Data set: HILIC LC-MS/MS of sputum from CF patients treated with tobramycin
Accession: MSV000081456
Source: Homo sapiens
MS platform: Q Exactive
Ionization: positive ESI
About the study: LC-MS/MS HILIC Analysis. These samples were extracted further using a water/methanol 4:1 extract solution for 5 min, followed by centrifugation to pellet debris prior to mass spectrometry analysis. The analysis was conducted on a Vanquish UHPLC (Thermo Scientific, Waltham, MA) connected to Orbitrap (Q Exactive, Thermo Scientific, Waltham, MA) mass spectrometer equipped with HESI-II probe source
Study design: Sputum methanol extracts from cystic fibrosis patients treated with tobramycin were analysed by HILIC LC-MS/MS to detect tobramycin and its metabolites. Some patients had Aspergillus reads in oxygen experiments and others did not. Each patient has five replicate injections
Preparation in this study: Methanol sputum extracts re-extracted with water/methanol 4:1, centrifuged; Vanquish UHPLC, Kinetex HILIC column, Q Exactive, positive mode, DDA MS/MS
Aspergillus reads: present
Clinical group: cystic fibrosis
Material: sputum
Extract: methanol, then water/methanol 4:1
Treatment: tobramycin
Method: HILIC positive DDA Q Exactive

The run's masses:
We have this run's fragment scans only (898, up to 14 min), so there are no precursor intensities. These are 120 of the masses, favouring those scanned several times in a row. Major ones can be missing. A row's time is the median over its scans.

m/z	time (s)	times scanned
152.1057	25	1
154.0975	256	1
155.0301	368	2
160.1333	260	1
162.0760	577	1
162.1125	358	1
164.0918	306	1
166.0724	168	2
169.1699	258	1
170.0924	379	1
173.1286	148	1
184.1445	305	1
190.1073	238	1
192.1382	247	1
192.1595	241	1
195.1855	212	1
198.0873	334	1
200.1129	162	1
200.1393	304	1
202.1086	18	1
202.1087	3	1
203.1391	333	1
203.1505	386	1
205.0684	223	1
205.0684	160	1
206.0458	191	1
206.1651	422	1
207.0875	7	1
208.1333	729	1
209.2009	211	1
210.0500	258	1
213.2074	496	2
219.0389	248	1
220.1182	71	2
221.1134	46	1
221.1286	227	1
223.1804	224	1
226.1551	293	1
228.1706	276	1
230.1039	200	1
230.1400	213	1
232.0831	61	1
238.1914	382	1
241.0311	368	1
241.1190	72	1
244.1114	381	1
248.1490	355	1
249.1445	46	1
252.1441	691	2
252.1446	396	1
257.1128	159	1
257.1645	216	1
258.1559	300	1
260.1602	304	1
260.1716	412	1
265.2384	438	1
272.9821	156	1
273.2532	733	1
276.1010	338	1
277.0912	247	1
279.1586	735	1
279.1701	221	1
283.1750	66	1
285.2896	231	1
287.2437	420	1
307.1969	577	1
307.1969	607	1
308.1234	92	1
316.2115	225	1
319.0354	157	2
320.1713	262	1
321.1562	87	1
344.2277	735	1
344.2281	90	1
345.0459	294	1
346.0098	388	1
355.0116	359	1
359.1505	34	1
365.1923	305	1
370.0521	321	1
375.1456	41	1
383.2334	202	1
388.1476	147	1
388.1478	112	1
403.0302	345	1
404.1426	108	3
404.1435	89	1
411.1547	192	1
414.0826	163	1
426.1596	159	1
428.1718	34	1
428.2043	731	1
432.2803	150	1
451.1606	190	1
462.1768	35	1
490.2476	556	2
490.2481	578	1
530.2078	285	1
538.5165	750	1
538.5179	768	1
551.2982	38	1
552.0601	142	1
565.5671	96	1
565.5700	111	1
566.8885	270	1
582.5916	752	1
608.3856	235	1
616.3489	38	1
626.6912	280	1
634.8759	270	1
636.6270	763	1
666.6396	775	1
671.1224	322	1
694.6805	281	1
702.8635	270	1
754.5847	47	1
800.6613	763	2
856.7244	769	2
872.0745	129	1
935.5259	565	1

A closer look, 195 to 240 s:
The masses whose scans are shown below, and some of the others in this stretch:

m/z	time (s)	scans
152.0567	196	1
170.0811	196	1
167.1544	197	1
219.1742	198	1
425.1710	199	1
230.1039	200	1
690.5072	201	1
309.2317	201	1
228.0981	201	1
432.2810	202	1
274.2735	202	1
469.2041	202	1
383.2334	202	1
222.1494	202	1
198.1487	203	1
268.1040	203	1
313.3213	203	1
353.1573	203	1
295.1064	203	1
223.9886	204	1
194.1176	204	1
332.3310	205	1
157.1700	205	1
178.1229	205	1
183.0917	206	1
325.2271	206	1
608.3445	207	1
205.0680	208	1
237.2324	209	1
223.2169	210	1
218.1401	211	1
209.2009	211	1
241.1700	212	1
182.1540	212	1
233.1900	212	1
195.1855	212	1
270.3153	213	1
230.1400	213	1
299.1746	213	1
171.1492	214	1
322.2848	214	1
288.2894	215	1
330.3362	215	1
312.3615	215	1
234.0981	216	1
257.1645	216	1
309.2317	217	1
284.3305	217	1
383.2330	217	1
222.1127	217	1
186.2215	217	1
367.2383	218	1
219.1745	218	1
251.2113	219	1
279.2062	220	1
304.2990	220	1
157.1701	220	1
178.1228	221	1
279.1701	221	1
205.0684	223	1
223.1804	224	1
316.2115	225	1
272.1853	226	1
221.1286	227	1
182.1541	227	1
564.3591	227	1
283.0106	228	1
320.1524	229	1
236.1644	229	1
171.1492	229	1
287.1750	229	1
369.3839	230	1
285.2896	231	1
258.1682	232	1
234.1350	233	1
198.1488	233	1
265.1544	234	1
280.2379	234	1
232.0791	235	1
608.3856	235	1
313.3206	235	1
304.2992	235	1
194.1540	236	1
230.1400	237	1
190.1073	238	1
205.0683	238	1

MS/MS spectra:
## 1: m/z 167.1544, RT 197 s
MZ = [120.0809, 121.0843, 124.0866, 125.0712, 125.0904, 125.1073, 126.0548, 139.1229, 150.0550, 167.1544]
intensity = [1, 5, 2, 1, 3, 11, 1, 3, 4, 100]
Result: Composition C10H19N2+; not identified further.

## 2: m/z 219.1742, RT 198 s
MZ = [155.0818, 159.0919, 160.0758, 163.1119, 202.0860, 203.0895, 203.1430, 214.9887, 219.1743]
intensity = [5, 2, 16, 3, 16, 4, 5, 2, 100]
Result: Tentative composition C15H23O+. This scan alone may not settle the call.

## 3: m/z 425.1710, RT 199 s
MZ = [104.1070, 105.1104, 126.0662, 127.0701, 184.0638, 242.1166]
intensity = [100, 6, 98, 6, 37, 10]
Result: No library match. Ranked ion formulas (unconfirmed): C15H29N4O8S+, score 0.08. By mass alone: 126.0662 C5H8N3O+, 104.1070 C5H14NO+. Possible markers: 104.1070 (choline).

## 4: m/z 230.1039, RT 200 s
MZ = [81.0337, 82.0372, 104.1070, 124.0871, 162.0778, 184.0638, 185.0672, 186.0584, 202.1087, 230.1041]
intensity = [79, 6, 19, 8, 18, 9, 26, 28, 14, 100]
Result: [M+H]+ of C11H11N5O; a weak lead is Cn1cnc2c(NCc3ccco3)ncnc21 or something close to it.
Peak formulas, by exact mass: m/z 81.0337 C5H5O+; m/z 162.0778 C7H8N5+; m/z 202.1087 C10H12N5+; m/z 230.1041 precursor
Ranked candidates for C11H11N5O [M+H]+: 0.16 Cn1cnc2c(NCc3ccco3)ncnc21; 0.84 not listed

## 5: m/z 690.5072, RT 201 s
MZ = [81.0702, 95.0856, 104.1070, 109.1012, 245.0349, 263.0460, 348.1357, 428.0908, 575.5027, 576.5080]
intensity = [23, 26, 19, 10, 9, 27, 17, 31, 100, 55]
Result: Composition C37H73NO8P+; not identified further. Class: Glycerophospholipids.
Peak formulas, by exact mass: m/z 81.0702 C6H9+; m/z 95.0856 C7H11+; m/z 109.1012 C8H13+; m/z 263.0460 C13H12O4P+

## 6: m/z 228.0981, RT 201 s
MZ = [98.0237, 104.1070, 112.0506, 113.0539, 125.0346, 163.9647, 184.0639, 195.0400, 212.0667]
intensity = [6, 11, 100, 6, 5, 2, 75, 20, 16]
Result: Likely formula C9H13N3O4 ([M+H]+, ion C9H14N3O4+).
Peak formulas, by exact mass: m/z 98.0237 C4H4NO2+; m/z 112.0506 C4H6N3O+; m/z 125.0346 C5H5N2O2+; m/z 212.0667 C8H10N3O4+
Ranked candidates for C9H13N3O4 [M+H]+: 0.46 Deoxycytidine, N=c1ccn(C2CC(O)C(CO)O2)c(O)n1; 0.06 CC1OC(n2ccc(N)nc2=O)C(O)C1O; 0.04 Pentopyranine-C, N=c1ccn(C2OCC(O)CC2O)c(O)n1; 0.44 not listed

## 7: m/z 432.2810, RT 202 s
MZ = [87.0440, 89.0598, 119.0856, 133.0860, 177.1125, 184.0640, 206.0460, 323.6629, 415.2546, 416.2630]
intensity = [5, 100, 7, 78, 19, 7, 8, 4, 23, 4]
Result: [M+NH4]+ of C18H38O10, probably Nonaethylene glycol, OCCOCCOCCOCCOCCOCCOCCOCCOCCO. Class: Organooxygen compounds.
Peak formulas, by exact mass: m/z 87.0440 C4H7O2+; m/z 89.0598 C4H9O2+; m/z 119.0856 C9H11+; m/z 133.0860 C6H13O3+; m/z 177.1125 C8H17O4+; m/z 415.2546 C18H39O10+
Ranked candidates for C18H38O10 [M+NH4]+: 0.86 Nonaethylene glycol, OCCOCCOCCOCCOCCOCCOCCOCCOCCO; 0.14 not listed

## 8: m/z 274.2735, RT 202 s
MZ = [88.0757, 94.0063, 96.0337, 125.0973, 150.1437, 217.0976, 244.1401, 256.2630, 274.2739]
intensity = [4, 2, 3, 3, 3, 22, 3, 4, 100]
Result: Composition C16H36NO2+; not identified further. This scan alone may not settle the call.

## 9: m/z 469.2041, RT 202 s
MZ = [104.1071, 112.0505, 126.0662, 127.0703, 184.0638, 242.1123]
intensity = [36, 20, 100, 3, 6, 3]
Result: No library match. Ranked ion formulas (unconfirmed): C19H29N6O8+, score 0.16. By mass alone: 126.0662 C5H8N3O+, 112.0505 C4H6N3O+, 104.1071 C5H14NO+. Possible markers: 104.1071 (choline).

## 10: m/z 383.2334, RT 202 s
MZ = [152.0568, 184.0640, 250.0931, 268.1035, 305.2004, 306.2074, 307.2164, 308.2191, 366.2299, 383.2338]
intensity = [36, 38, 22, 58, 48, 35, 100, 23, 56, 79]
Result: Likely formula C23H30N2O3 ([M+H]+, ion C23H31N2O3+). This scan alone may not settle the call.
Peak formulas, by exact mass: m/z 184.0640 C11H8N2O+•; m/z 305.2004 C21H25N2+; m/z 306.2074 C18H28NO3+; m/z 307.2164 C21H27N2+; m/z 366.2299 C23H30N2O2+•; m/z 383.2338 precursor
Ranked candidates for C23H30N2O3 [M+H]+: 0.14 C=CC(C)(C)c1[nH]c2cccc3c2c1CC1N(C)CC(C)C(OC(C)=O)C31O (in silico); 0.86 not listed

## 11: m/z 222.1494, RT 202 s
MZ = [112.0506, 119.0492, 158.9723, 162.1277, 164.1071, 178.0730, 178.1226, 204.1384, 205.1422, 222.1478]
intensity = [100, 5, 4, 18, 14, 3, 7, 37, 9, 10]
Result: Tentative composition C13H20NO2+.

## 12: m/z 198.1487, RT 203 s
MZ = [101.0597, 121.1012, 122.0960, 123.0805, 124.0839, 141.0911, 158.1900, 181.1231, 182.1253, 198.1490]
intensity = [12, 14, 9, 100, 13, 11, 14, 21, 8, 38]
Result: Composition C11H20NO2+; not identified further.
Peak formulas, by exact mass: m/z 101.0597 C5H9O2+; m/z 121.1012 C9H13+; m/z 122.0960 C8H12N+; m/z 123.0805 C8H11O+; m/z 141.0911 C8H13O2+; m/z 181.1231 C11H17O2+; m/z 198.1490 precursor

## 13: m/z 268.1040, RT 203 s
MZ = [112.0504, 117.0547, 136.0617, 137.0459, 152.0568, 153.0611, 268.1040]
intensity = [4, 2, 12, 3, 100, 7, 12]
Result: Composition C10H14N5O4+; not identified further. Class: Purine nucleosides.
Peak formulas, by exact mass: m/z 136.0617 C5H6N5+; m/z 152.0568 C5H6N5O+; m/z 268.1040 precursor

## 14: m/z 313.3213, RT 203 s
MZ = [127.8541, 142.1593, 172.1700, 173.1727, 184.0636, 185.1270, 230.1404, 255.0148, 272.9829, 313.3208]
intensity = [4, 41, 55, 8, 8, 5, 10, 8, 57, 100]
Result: Tentative composition C19H41N2O+.
Peak formulas, by exact mass: m/z 142.1593 C9H20N+; m/z 172.1700 C10H22NO+; m/z 313.3208 precursor
Ranked candidates for C19H40N2O [M+H]+: 0.13 CCCCCN(CCCC)C(=O)CN(CCCC)CCCC (in silico); 0.04 CC(C)(C)CCCCCC(=O)NC(CCCCN)C(C)(C)C; 0.83 not listed

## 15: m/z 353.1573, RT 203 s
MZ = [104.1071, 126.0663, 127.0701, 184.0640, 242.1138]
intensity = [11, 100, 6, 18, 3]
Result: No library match. Formula: undetermined. By mass alone: 126.0663 C5H8N3O+, 104.1071 C5H14NO+.

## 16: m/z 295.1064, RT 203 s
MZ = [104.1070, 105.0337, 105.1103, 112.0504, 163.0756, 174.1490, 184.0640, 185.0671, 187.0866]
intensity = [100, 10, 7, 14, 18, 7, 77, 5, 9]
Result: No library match. Formula: undetermined. By mass alone: 174.1490 C9H20NO2+, 112.0504 C4H6N3O+, 104.1070 C5H14NO+. Possible markers: 104.1070 (choline).

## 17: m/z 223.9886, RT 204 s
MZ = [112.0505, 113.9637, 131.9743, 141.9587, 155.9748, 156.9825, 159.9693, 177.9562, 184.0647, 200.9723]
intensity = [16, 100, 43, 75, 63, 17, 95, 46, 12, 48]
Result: Likely inorganic or metal-containing ion.

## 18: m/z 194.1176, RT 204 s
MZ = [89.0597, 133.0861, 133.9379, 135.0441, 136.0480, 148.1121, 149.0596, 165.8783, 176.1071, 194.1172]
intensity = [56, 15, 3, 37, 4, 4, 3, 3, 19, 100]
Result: Composition C11H16NO2+; not identified further.
Peak formulas, by exact mass: m/z 135.0441 C8H7O2+; m/z 148.1121 C10H14N+; m/z 149.0596 C9H9O2+; m/z 176.1071 C11H14NO+; m/z 194.1172 precursor

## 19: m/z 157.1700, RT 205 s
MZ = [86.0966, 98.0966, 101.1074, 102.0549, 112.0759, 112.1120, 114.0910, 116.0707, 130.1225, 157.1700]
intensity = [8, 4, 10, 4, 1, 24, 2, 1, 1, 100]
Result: Composition C9H21N2+; not identified further.
Peak formulas, by exact mass: m/z 86.0966 C5H12N+; m/z 98.0966 C6H12N+; m/z 101.1074 C5H13N2+; m/z 112.1120 C7H14N+; m/z 157.1700 precursor

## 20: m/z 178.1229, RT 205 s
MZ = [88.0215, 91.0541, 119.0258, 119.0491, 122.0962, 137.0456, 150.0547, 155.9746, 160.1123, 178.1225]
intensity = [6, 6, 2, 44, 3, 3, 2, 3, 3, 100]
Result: Composition C11H16NO+; not identified further.
Peak formulas, by exact mass: m/z 91.0541 C7H7+; m/z 119.0491 C8H7O+; m/z 122.0962 C8H12N+; m/z 160.1123 C11H14N+; m/z 178.1225 precursor
Ranked candidates for C11H16NO [M]+: 0.15 trimethyl(phenacyl)azanium, C[N+](C)(C)CC(=O)c1ccccc1; 0.05 (2-formylphenyl)methyl-trimethylazanium, C[N+](C)(C)Cc1ccccc1C=O; 0.80 not listed

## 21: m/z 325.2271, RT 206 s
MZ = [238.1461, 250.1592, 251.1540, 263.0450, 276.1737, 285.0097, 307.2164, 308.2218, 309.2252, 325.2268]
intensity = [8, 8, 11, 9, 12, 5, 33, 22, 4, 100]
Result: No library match. Formula: undetermined. Mass differences fit H2O to 307.2164.

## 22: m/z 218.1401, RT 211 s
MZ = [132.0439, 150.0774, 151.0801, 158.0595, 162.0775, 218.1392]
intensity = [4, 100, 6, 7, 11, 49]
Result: Likely formula C11H15N5 ([M+H]+, ion C11H16N5+).
Peak formulas, by exact mass: m/z 150.0774 C6H8N5+; m/z 162.0775 C7H8N5+; m/z 218.1392 precursor
Ranked candidates for C11H15N5 [M+H]+: 0.26 9-methyl-N-(3-methylbut-2-enyl)purin-6-amine, CC(C)=CCNc1ncnc2c1ncn2C; 0.11 N-methyl-N-(3-methylbut-2-enyl)-7H-purin-6-amine, CC(C)=CCN(C)c1ncnc2nc[nH]c12; 0.08 CC(C)=CCNc1ncnc2c1cnn2C; 0.07 7-methyl-N-(3-methylbut-2-enyl)purin-6-amine, CC(C)=CCNc1ncnc2ncn(C)c12; 0.48 not listed

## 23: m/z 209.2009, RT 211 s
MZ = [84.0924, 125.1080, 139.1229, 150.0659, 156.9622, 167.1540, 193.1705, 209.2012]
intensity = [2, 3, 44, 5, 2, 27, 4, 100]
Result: Composition C13H25N2+; not identified further.
Peak formulas, by exact mass: m/z 125.1080 C7H13N2+; m/z 139.1229 C8H15N2+; m/z 167.1540 C10H19N2+; m/z 193.1705 C12H21N2+; m/z 209.2012 precursor

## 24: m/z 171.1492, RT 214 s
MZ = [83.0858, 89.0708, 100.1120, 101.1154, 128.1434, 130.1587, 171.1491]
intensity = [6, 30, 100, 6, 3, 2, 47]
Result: Likely formula C9H18N2O ([M+H]+, ion C9H19N2O+).
Peak formulas, by exact mass: m/z 83.0858 C6H11+; m/z 89.0708 C3H9N2O+; m/z 100.1120 C6H14N+; m/z 171.1491 precursor
Ranked candidates for C9H18N2O [M+H]+: 0.16 1-Cyclohexyl-3-ethylurea, CCNC(=O)NC1CCCCC1; 0.07 2-amino-N-cyclohexylpropanamide, CC(N)C(=O)NC1CCCCC1; 0.77 not listed

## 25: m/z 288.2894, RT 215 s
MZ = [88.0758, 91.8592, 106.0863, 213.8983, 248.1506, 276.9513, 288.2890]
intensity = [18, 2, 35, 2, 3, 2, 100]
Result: Composition C17H38NO2+; not identified further.
Peak formulas, by exact mass: m/z 88.0758 C4H10NO+; m/z 106.0863 C4H12NO2+; m/z 288.2890 precursor

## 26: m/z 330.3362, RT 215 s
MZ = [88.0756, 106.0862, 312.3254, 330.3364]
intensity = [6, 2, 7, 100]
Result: Composition C20H44NO2+; not identified further.
Peak formulas, by exact mass: m/z 312.3254 C20H42NO+; m/z 330.3364 precursor

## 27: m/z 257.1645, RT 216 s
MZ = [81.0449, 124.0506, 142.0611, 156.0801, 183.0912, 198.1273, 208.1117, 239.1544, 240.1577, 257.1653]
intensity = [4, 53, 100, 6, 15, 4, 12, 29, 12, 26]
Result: Tentative composition C16H21N2O+. This scan alone may not settle the call. Some main peaks are unassigned, so the spectrum may be mixed.

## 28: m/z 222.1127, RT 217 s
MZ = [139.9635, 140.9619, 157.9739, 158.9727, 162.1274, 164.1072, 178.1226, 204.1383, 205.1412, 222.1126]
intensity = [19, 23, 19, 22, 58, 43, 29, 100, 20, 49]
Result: Tentative composition C12H16NO3+. This spectrum alone may not be enough to confirm it.

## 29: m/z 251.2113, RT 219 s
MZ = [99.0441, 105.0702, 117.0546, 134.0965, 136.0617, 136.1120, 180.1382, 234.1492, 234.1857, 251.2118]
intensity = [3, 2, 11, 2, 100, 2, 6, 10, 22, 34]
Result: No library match. Formula: undetermined. Mass differences fit NH3 to 234.1857.

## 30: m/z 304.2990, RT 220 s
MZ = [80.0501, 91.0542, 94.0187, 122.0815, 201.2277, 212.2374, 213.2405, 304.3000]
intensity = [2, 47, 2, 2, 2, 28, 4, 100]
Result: [M]+ of C21H38N: Benzododecinium, CCCCCCCCCCCC[N+](C)(C)Cc1ccccc1, or an isomer much like it. Class: Benzene and substituted derivatives.
Peak formulas, by exact mass: m/z 91.0542 C7H7+; m/z 212.2374 C14H30N+; m/z 304.3000 precursor

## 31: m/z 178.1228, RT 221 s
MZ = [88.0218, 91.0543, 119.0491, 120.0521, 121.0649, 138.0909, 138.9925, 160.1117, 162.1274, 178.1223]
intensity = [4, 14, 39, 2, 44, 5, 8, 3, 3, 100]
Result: Composition C11H16NO+; not identified further.
Peak formulas, by exact mass: m/z 91.0543 C7H7+; m/z 119.0491 C8H7O+; m/z 121.0649 C8H9O+; m/z 138.0909 C8H12NO+; m/z 160.1117 C11H14N+; m/z 178.1223 precursor

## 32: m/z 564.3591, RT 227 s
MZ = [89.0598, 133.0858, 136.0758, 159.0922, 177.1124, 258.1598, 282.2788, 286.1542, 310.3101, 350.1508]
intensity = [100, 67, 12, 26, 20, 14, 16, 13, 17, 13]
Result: [M+NH4]+ of C24H50O13, probably dodecaethylene glycol, OCCOCCOCCOCCOCCOCCOCCOCCOCCOCCOCCOCCO.
Peak formulas, by exact mass: m/z 89.0598 C4H9O2+; m/z 133.0858 C6H13O3+; m/z 177.1124 C8H17O4+; m/z 282.2788 C18H36NO+; m/z 310.3101 C20H40NO+
Ranked candidates for C24H50O13 [M+NH4]+: 0.76 dodecaethylene glycol, OCCOCCOCCOCCOCCOCCOCCOCCOCCOCCOCCOCCO; 0.24 not listed

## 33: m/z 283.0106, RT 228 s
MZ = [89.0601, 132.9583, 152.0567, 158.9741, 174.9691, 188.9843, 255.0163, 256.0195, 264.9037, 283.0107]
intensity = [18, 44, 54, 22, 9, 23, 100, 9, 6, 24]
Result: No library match. Formula: undetermined. Mass differences fit CO to 255.0163. By mass alone: 89.0601 C4H9O2+. Possible markers: 89.0601 (polyethylene glycol unit).

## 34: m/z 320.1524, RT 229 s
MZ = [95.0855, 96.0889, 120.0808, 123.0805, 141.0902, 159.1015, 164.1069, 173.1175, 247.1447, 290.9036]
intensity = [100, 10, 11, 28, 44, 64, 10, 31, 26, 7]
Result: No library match. Formula: undetermined. By mass alone: 173.1175 C9H17O3+, 164.1069 C10H14NO+, 159.1015 C8H15O3+, 123.0805 C8H11O+, 120.0808 C8H10N+, 95.0855 C7H11+.

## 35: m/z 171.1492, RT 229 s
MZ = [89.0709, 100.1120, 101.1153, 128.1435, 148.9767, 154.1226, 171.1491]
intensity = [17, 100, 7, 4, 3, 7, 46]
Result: Likely formula C9H18N2O ([M+H]+, ion C9H19N2O+).
Peak formulas, by exact mass: m/z 89.0709 C3H9N2O+; m/z 100.1120 C6H14N+; m/z 154.1226 C9H16NO+; m/z 171.1491 precursor
Ranked candidates for C9H18N2O [M+H]+: 0.11 2-amino-N-cyclohexylpropanamide, CC(N)C(=O)NC1CCCCC1; 0.11 1-Cyclohexyl-3-ethylurea, CCNC(=O)NC1CCCCC1; 0.78 not listed

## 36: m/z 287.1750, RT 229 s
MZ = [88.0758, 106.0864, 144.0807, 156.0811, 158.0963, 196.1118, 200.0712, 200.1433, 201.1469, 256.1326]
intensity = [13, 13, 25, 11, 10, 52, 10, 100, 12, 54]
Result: Likely formula C17H22N2O2 ([M+H]+, ion C17H23N2O2+).
Peak formulas, by exact mass: m/z 88.0758 C4H10NO+; m/z 106.0864 C4H12NO2+; m/z 144.0807 C10H10N+; m/z 156.0811 C11H10N+; m/z 158.0963 C11H12N+; m/z 196.1118 C14H14N+; m/z 200.0712 C12H10NO2+; m/z 200.1433 C14H18N+; m/z 256.1326 C16H18NO2+
Ranked candidates for C17H22N2O2 [M+H]+: 0.27 CNC(Cc1c[nH]c2cccc(CC=C(C)C)c12)C(=O)O; 0.05 CC(C)=CCC12CC(C(=O)O)N(C)C1Nc1ccccc12 (in silico); 0.68 not listed

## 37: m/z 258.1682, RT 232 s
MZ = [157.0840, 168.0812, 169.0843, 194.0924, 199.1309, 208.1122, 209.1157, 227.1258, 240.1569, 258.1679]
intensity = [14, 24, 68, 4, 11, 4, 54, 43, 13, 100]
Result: Tentative composition C16H21N2O+. What was isolated is the M+1 isotope of that ion.

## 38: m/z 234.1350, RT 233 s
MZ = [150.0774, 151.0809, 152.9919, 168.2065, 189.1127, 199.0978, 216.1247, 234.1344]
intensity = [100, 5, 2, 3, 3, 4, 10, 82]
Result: Likely formula C11H15N5O ([M+H]+, ion C11H16N5O+). Class: Imidazopyrimidines.
Peak formulas, by exact mass: m/z 150.0774 C6H8N5+; m/z 216.1247 C11H14N5+; m/z 234.1344 precursor

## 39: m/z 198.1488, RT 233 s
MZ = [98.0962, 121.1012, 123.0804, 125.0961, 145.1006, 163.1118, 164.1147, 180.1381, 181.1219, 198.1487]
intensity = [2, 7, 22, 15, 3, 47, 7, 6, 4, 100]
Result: Composition C11H20NO2+; not identified further.
Peak formulas, by exact mass: m/z 98.0962 C6H12N+; m/z 121.1012 C9H13+; m/z 123.0804 C8H11O+; m/z 125.0961 C8H13O+; m/z 145.1006 C11H13+; m/z 163.1118 C11H15O+; m/z 180.1381 C11H18NO+; m/z 181.1219 C11H17O2+; m/z 198.1487 precursor

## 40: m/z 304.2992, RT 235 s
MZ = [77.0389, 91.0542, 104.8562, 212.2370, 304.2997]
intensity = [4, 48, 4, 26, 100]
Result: Composition C21H38N+; not identified further. Class: Benzene and substituted derivatives.
Peak formulas, by exact mass: m/z 77.0389 C6H5+; m/z 91.0542 C7H7+; m/z 212.2370 C14H30N+; m/z 304.2997 precursor

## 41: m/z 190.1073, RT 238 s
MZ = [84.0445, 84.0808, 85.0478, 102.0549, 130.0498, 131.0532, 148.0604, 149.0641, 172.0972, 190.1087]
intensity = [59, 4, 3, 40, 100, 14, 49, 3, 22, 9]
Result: Composition C8H16NO4+; not identified further. Class: Carboxylic acids and derivatives.
Peak formulas, by exact mass: m/z 84.0445 C4H6NO+; m/z 84.0808 C5H10N+; m/z 102.0549 C4H8NO2+; m/z 130.0498 C5H8NO3+; m/z 148.0604 C5H10NO4+; m/z 172.0972 C8H14NO3+; m/z 190.1087 precursor

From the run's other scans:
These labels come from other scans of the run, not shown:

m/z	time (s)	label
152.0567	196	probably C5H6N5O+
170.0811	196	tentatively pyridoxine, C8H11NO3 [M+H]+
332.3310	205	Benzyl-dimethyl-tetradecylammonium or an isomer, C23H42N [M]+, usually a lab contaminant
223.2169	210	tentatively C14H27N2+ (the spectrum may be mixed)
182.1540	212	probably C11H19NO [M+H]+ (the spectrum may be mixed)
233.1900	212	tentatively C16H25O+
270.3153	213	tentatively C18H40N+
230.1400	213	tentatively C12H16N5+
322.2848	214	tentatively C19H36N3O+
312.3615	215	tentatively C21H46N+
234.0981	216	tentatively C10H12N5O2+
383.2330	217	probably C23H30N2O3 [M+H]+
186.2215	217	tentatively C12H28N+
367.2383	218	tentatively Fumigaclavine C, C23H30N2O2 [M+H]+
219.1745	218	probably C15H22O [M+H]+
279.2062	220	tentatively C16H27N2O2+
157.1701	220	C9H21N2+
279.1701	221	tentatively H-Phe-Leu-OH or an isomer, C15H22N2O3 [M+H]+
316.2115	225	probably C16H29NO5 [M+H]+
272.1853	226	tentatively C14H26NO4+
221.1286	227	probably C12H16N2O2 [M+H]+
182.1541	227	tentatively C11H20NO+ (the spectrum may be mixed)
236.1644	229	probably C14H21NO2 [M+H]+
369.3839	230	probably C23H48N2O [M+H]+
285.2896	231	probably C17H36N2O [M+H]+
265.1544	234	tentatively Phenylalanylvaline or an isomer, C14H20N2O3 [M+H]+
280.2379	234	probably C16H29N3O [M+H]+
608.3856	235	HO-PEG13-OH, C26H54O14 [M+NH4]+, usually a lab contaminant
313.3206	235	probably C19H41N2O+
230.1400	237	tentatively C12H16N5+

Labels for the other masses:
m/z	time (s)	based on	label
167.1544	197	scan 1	probably C10H19N2+
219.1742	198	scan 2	tentatively C15H23O+
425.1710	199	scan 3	unknown
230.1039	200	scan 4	tentatively Cn1cnc2c(NCc3ccco3)ncnc21 or an isomer, C11H11N5O [M+H]+
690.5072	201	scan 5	C37H73NO8P+
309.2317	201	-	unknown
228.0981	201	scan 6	probably C9H13N3O4 [M+H]+
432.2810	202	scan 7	likely Nonaethylene glycol, C18H38O10 [M+NH4]+, usually a lab contaminant
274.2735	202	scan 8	probably C16H36NO2+
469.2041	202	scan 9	unknown
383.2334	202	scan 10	probably C23H30N2O3 [M+H]+
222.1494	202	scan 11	tentatively C13H20NO2+
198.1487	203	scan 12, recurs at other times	C11H20NO2+ (perhaps background, or a peak's tail)
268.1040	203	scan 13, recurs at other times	C10H14N5O4+ (perhaps background, or a peak's tail)
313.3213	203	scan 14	tentatively C19H41N2O+
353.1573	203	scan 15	unknown
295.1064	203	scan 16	unknown
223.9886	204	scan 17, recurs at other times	probably an inorganic or metal-containing ion (perhaps background, or a peak's tail)
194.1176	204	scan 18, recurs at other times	C11H16NO2+ (perhaps background, or a peak's tail)
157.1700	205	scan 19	C9H21N2+
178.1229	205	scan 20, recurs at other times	C11H16NO+ (perhaps background, or a peak's tail)
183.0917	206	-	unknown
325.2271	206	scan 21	unknown
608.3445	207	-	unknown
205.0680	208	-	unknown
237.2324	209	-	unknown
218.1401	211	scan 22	probably C11H15N5 [M+H]+
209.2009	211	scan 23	C13H25N2+
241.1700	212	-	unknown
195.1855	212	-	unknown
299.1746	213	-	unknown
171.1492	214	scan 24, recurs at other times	probably C9H18N2O [M+H]+ (perhaps background, or a peak's tail)
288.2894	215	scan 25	C17H38NO2+
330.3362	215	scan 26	C20H44NO2+
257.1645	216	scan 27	tentatively C16H21N2O+ (the spectrum may be mixed)
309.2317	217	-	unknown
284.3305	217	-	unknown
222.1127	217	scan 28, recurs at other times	tentatively C12H16NO3+ (perhaps background, or a peak's tail)
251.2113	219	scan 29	unknown
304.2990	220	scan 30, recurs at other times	Benzododecinium or an isomer, C21H38N [M]+, usually a lab contaminant (perhaps background, or a peak's tail)
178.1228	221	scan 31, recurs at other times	C11H16NO+ (perhaps background, or a peak's tail)
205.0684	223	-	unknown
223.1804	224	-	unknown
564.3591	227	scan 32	likely dodecaethylene glycol, C24H50O13 [M+NH4]+, usually a lab contaminant
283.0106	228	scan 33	unknown
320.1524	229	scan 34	unknown
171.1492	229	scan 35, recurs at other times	probably C9H18N2O [M+H]+ (perhaps background, or a peak's tail)
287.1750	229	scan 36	probably C17H22N2O2 [M+H]+
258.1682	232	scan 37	perhaps an isotope peak of C16H21N2O+
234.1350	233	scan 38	probably C11H15N5O [M+H]+
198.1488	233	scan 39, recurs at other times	C11H20NO2+ (perhaps background, or a peak's tail)
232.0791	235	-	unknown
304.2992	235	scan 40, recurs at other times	C21H38N+ (perhaps background, or a peak's tail)
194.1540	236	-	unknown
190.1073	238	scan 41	C8H16NO4+
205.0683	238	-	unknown